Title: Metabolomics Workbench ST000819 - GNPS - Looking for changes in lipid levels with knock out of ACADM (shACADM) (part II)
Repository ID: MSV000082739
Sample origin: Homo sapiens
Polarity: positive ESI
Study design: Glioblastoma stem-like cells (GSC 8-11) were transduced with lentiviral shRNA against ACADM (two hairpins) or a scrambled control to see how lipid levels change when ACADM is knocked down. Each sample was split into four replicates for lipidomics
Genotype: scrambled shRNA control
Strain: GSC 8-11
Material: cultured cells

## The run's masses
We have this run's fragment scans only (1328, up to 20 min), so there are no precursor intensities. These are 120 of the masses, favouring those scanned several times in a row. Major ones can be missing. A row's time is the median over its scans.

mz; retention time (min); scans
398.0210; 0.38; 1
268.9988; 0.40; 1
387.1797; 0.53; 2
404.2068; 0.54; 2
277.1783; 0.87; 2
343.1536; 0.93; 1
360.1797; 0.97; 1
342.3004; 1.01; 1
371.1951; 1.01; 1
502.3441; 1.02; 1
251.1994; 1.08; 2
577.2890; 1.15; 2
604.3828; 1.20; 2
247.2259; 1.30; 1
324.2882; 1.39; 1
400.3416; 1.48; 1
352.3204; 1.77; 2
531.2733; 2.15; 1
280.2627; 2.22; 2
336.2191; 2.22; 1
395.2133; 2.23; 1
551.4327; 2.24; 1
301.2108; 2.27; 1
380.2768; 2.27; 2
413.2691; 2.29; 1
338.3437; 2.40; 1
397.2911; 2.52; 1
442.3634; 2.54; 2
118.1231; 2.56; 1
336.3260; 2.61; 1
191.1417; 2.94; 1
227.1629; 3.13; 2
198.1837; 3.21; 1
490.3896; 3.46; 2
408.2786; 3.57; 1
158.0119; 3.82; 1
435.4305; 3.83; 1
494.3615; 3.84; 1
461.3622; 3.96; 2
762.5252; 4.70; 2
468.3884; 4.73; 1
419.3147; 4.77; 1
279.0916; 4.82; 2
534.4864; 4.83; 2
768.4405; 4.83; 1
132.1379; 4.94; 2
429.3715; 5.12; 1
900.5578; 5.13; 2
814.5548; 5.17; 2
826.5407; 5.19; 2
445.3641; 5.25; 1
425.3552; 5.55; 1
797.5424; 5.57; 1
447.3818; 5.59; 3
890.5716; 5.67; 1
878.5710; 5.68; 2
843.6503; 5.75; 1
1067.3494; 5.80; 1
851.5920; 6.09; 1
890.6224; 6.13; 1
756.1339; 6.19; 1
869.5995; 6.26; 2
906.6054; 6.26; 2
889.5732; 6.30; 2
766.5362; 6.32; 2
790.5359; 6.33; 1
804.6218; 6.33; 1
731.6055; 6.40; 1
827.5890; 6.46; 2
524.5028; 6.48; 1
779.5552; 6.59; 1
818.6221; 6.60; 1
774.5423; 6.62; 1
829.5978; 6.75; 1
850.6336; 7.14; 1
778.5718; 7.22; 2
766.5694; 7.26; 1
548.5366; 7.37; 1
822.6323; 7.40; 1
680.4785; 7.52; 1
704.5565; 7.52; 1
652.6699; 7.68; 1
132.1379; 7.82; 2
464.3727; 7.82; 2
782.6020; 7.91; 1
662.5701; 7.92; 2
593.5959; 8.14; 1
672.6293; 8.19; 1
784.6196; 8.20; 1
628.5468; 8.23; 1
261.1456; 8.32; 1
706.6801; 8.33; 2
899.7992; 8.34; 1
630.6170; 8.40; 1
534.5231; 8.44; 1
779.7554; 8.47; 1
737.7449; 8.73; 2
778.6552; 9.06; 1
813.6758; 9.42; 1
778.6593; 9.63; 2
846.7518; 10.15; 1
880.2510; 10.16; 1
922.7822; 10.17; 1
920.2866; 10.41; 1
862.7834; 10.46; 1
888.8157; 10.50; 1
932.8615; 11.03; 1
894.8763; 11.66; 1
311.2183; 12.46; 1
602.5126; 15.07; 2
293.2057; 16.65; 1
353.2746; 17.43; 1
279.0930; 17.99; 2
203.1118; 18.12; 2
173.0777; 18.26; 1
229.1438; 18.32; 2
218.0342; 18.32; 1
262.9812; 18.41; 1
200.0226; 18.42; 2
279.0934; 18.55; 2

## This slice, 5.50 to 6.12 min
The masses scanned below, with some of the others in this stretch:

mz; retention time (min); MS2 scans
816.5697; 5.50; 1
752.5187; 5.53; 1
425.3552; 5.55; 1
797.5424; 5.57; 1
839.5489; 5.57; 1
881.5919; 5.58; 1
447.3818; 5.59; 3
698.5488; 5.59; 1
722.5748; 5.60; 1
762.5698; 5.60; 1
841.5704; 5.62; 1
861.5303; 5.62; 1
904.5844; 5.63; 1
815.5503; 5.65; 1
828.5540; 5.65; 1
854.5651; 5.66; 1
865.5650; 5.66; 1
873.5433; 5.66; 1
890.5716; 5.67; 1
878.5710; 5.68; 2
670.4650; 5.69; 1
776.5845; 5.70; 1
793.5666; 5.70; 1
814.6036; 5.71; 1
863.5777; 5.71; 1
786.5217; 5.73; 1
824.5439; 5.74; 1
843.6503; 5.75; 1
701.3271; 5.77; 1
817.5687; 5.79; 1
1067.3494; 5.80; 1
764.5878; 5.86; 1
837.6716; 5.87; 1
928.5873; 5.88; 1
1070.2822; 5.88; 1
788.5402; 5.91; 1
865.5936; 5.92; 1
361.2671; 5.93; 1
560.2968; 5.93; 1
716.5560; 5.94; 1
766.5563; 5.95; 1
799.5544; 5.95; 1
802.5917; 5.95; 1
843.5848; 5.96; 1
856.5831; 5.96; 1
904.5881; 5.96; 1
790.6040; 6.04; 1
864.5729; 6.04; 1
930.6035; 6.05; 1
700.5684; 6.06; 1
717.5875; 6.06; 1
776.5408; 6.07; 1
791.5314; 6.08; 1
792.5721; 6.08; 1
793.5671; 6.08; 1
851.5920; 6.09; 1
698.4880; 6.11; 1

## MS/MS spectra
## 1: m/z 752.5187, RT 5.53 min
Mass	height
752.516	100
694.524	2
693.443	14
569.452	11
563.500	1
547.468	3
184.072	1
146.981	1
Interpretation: Ion C40H76NNaO8P+, likely [M+Na]+ of C40H76NO8P; structure open. (p = 0.98).
Fragment ions:
- 752.516 = C40H76NNaO8P+ precursor
- 693.443 = C37H67NaO8P+
- 146.981 = C2H5NaO4P+

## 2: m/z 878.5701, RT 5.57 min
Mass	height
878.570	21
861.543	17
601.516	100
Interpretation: Ion C45H85NO13P+, likely [M+NH4]+ of C45H81O13P; structure open. (p = 0.95). Class: Glycerophospholipids.
Fragment ions:
- 878.570 = C45H85NO13P+ precursor
- 861.543 = C45H82O13P+
- 601.516 = C39H69O4+

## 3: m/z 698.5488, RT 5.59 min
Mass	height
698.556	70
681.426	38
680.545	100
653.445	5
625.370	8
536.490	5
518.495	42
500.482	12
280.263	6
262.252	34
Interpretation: A weak lead: HexCer 34:2;O2, C40H75NO8, [M+H]+. (p = 0.50).
Fragment ions:
- 698.556 = C40H76NO8+ precursor
- 680.545 = C40H74NO7+
- 518.495 = C34H64NO2+
- 500.482 = C34H62NO+
- 280.263 = C18H34NO+
- 262.252 = C18H32N+

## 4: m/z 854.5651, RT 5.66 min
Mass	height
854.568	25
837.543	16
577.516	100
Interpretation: A weak lead: PI 34:1, C43H81O13P, [M+NH4]+. (p = 0.58).
Fragment ions:
- 854.568 = C43H85NO13P+ precursor
- 837.543 = C43H82O13P+
- 577.516 = C37H69O4+

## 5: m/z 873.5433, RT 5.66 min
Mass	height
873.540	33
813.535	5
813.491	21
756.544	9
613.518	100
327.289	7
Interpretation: Likely the lipid PI 37:4 (C46H81O13P, [M+H]+). (p = 0.85).
Fragment ions:
- 873.540 = C46H82O13P+ precursor
- 813.491 = C43H74O12P+
- 613.518 = C40H69O4+
- 327.289 = C20H39O3+

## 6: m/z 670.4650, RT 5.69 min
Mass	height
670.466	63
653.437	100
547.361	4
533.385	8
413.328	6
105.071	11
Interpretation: [M+NH4]+ of C40H60O7; a weak lead is CCCCCCCCCCCCCCCCCC(=O)OCC(O)C1OC(c2ccc(C)cc2)OC2COC(c3ccc(C)cc3)OC21 or something close to it. (p = 0.59).
Fragment ions:
- 670.466 = C40H64NO7+ precursor
- 653.437 = C40H61O7+
- 547.361 = C32H51O7+
- 533.385 = C32H53O6+
- 413.328 = C24H45O5+

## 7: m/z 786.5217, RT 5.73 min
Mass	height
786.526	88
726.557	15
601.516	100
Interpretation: Lipid: PS 36:3 (C42H76NO10P, [M+H]+). Only the total of carbons and double bonds is known.
Fragment ions:
- 786.526 = C42H77NO10P+ precursor
- 601.516 = C39H69O4+

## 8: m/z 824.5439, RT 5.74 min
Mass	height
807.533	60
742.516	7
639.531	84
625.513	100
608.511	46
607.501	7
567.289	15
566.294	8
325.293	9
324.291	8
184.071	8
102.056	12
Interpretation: [M+H]+ of PS 39:5, C45H78NO10P (rule-based lipid annotation). Sum composition; the individual chains are not resolved.
Fragment ions:
- 742.516 = C44H73NO6P+
- 324.291 = C20H38NO2+
- 102.056 = C4H8NO2+

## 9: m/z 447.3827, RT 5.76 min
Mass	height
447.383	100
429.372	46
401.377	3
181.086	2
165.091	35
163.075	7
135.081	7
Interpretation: Composition C29H51O3+; not identified further. (p = 1.00).
Fragment ions:
- 447.383 = C29H51O3+ precursor
- 429.372 = C29H49O2+
- 401.377 = C28H49O+
- 181.086 = C10H13O3+
- 165.091 = C10H13O2+
- 163.075 = C10H11O2+
- 135.081 = C9H11O+

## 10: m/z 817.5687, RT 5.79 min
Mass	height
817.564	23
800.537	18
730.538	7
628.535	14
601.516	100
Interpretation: Ion formula probably C46H83NaO8P+. Another ion of the same compound would help confirm this. (p = 0.58)

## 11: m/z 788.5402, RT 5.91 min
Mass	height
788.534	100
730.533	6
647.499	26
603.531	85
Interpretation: Lipid: PS 36:2 (C42H78NO10P, [M+H]+). Sum composition; the individual chains are not resolved.
Fragment ions:
- 788.534 = C42H79NO10P+ precursor
- 730.533 = C40H77NO8P+
- 647.499 = C36H72O7P+
- 603.531 = C39H71O4+

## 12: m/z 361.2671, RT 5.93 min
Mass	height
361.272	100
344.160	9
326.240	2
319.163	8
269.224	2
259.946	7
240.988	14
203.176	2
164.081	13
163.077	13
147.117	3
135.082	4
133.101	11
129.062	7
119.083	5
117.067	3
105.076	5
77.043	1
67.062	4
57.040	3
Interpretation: Fragments with one fitting formula: 147.117 C11H15+, 133.101 C10H13+.

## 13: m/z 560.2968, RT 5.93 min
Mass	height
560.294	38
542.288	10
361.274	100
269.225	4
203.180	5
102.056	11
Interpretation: Losses from the precursor: H2O to 542.288. Fragments with one fitting formula: 102.056 C4H8NO2+. Tentative formulas, best first: C32H43NNaO6+, score 0.13.

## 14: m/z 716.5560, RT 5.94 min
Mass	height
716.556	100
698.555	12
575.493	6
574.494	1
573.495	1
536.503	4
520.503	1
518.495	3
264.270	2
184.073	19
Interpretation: [M+H]+ of PC O-32:2, C40H78NO7P (rule-based lipid annotation).
Fragment ions:
- 716.556 = C40H79NO7P+ precursor
- 574.494 = C33H69NO4P+
- 536.503 = C34H66NO3+
- 518.495 = C34H64NO2+
- 264.270 = C18H34N+
- 184.073 = C5H15NO4P+

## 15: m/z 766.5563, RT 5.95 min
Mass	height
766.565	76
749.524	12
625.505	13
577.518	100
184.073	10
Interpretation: Fragments are those of a phosphatidylglycerol (or its isomer BMP). Mass fits PG 34:1, C40H77O10P, as [M+NH4]+.
Fragment ions:
- 766.565 = C40H81NO10P+ precursor
- 625.505 = C37H69O7+
- 577.518 = C37H69O4+

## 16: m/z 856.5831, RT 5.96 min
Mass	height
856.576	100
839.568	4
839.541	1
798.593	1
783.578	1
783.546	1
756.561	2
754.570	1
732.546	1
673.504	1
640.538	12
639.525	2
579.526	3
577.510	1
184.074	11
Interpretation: Level 3: PC 42:9 | C50H82NO8P | [M+H]+. Sum composition; the individual chains are not resolved.
Fragment ions:
- 856.576 = C50H83NO8P+ precursor
- 756.561 = C49H74NO5+
- 640.538 = C38H75NO4P+
- 184.074 = C5H15NO4P+

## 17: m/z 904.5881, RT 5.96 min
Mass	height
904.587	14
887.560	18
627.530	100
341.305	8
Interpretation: Ion C47H87NO13P+, likely [M+NH4]+ of C47H83O13P; structure open. (p = 0.99).
Fragment ions:
- 904.587 = C47H87NO13P+ precursor
- 887.560 = C47H84O13P+
- 341.305 = C21H41O3+

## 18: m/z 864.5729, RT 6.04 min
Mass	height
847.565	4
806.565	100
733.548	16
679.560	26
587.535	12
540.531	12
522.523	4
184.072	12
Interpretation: Likely the lipid PS 42:6 (C48H82NO10P, [M+H]+). (p = 0.80).
Fragment ions:
- 806.565 = C46H81NO8P+
- 540.531 = C34H70NO3+
- 522.523 = C34H68NO2+
- 184.072 = C5H15NO4P+

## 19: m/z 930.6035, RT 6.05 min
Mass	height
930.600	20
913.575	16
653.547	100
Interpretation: Ion C49H89NO13P+, likely [M+NH4]+ of C49H85O13P; structure open. (p = 1.00). Class: Glycerophospholipids.
Fragment ions:
- 930.600 = C49H89NO13P+ precursor
- 913.575 = C49H86O13P+

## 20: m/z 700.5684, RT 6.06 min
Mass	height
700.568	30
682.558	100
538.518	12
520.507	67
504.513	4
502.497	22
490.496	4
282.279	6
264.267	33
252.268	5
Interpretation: hexosylceramide; HexCer 18:1;O2/16:0; C40H77NO8; [M+H]+. Double-bond positions are not determined.
Fragment ions:
- 700.568 = C40H78NO8+ precursor
- 682.558 = C40H76NO7+
- 538.518 = C34H68NO3+
- 520.507 = C34H66NO2+
- 504.513 = C34H66NO+
- 502.497 = C34H64NO+
- 490.496 = C33H64NO+
- 282.279 = C18H36NO+
- 264.267 = C18H34N+
- 252.268 = C17H34N+

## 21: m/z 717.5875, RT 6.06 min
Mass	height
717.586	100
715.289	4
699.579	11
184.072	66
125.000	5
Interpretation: SM 35:1;O2, C40H81N2O6P, [M+H]+; sphingomyelin by its class-specific fragments.
Fragment ions:
- 717.586 = C40H82N2O6P+ precursor
- 699.579 = C40H80N2O5P+
- 184.072 = C5H15NO4P+
- 125.000 = C2H6O4P+

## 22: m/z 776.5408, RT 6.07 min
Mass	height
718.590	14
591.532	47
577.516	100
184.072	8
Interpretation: PS 35:1, C41H78NO10P, [M+H]+; phosphatidylserine by its class-specific fragments. Only the total of carbons and double bonds is known.
Fragment ions:
- 591.532 = C38H71O4+
- 577.516 = C37H69O4+

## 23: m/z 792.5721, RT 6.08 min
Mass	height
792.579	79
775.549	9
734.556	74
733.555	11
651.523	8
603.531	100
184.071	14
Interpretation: phosphatidylglycerol (or its isomer BMP); PG 36:2; C42H79O10P; [M+NH4]+. Sum composition; the individual chains are not resolved.
Fragment ions:
- 792.579 = C42H83NO10P+ precursor
- 775.549 = C42H80O10P+
- 651.523 = C39H71O7+
- 603.531 = C39H71O4+

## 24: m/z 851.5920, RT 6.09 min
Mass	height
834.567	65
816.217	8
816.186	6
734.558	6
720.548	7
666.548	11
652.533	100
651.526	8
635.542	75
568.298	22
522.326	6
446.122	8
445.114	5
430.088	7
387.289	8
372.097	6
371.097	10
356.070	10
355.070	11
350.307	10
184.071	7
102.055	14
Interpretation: Losses from the precursor: NH3 to 834.567. Fragments with one fitting formula: 102.055 C4H8NO2+.

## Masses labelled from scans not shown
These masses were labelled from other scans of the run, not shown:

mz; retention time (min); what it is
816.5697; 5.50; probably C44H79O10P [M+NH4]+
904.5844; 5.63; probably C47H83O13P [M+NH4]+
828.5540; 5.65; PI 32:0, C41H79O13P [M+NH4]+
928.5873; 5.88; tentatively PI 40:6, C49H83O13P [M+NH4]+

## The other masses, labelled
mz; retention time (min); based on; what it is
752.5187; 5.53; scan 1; probably C40H76NO8P [M+Na]+
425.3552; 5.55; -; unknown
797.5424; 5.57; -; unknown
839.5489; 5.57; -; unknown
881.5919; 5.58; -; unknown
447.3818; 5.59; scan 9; C29H51O3+
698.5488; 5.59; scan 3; tentatively HexCer 34:2;O2, C40H75NO8 [M+H]+
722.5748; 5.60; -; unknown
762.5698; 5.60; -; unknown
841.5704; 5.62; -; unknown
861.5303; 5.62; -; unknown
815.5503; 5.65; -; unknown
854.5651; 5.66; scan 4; tentatively PI 34:1, C43H81O13P [M+NH4]+
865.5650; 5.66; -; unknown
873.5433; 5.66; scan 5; likely PI 37:4, C46H81O13P [M+H]+
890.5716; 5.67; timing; probably [M+NH4]+ of the molecule that gives 873.5433 (likely PI 37:4)
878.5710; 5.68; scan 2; probably C45H81O13P [M+NH4]+
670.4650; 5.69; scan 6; tentatively CCCCCCCCCCCCCCCCCC(=O)OCC(O)C1OC(c2ccc(C)cc2)OC2COC(c3ccc(C)cc3)OC21 or an isomer, C40H60O7 [M+NH4]+, usually a lab contaminant
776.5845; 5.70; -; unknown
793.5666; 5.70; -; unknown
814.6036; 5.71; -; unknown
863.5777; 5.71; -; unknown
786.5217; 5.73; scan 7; PS 36:3, C42H76NO10P [M+H]+
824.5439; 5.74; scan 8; PS 39:5, C45H78NO10P [M+H]+
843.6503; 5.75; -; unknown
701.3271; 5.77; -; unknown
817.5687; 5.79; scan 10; tentatively C46H83NaO8P+
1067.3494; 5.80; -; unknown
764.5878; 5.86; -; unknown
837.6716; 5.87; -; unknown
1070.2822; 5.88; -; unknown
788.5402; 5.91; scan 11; PS 36:2, C42H78NO10P [M+H]+
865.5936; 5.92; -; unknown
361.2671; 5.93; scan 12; unknown
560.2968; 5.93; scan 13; unknown
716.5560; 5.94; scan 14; PC O-32:2, C40H78NO7P [M+H]+
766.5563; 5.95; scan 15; PG 34:1 or its isomer BMP, C40H77O10P [M+NH4]+
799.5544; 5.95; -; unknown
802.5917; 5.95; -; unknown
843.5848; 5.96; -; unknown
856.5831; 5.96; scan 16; PC 42:9, C50H82NO8P [M+H]+
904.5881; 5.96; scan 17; probably C47H83O13P [M+NH4]+
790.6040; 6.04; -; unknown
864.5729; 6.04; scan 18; likely PS 42:6, C48H82NO10P [M+H]+
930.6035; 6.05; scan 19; probably C49H85O13P [M+NH4]+
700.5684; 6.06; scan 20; HexCer 18:1;O2/16:0, C40H77NO8 [M+H]+
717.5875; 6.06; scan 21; SM 35:1;O2, C40H81N2O6P [M+H]+
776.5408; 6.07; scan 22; PS 35:1, C41H78NO10P [M+H]+
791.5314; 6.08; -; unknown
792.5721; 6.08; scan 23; PG 36:2 or its isomer BMP, C42H79O10P [M+NH4]+
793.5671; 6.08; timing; probably [M+NH4]+ of the molecule that gives 776.5408 (PS 35:1)
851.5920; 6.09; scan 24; unknown
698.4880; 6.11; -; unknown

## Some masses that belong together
- At 5.66 min, 2 masses probably come from one molecule, likely PI 37:4 (C46H81O13P): 873.5433 [M+H]+ and 890.5716 [M+NH4]+.
- At 6.07 min, 2 masses probably come from one molecule, PS 35:1 (C41H78NO10P): 776.5408 [M+H]+ and 793.5671 [M+NH4]+.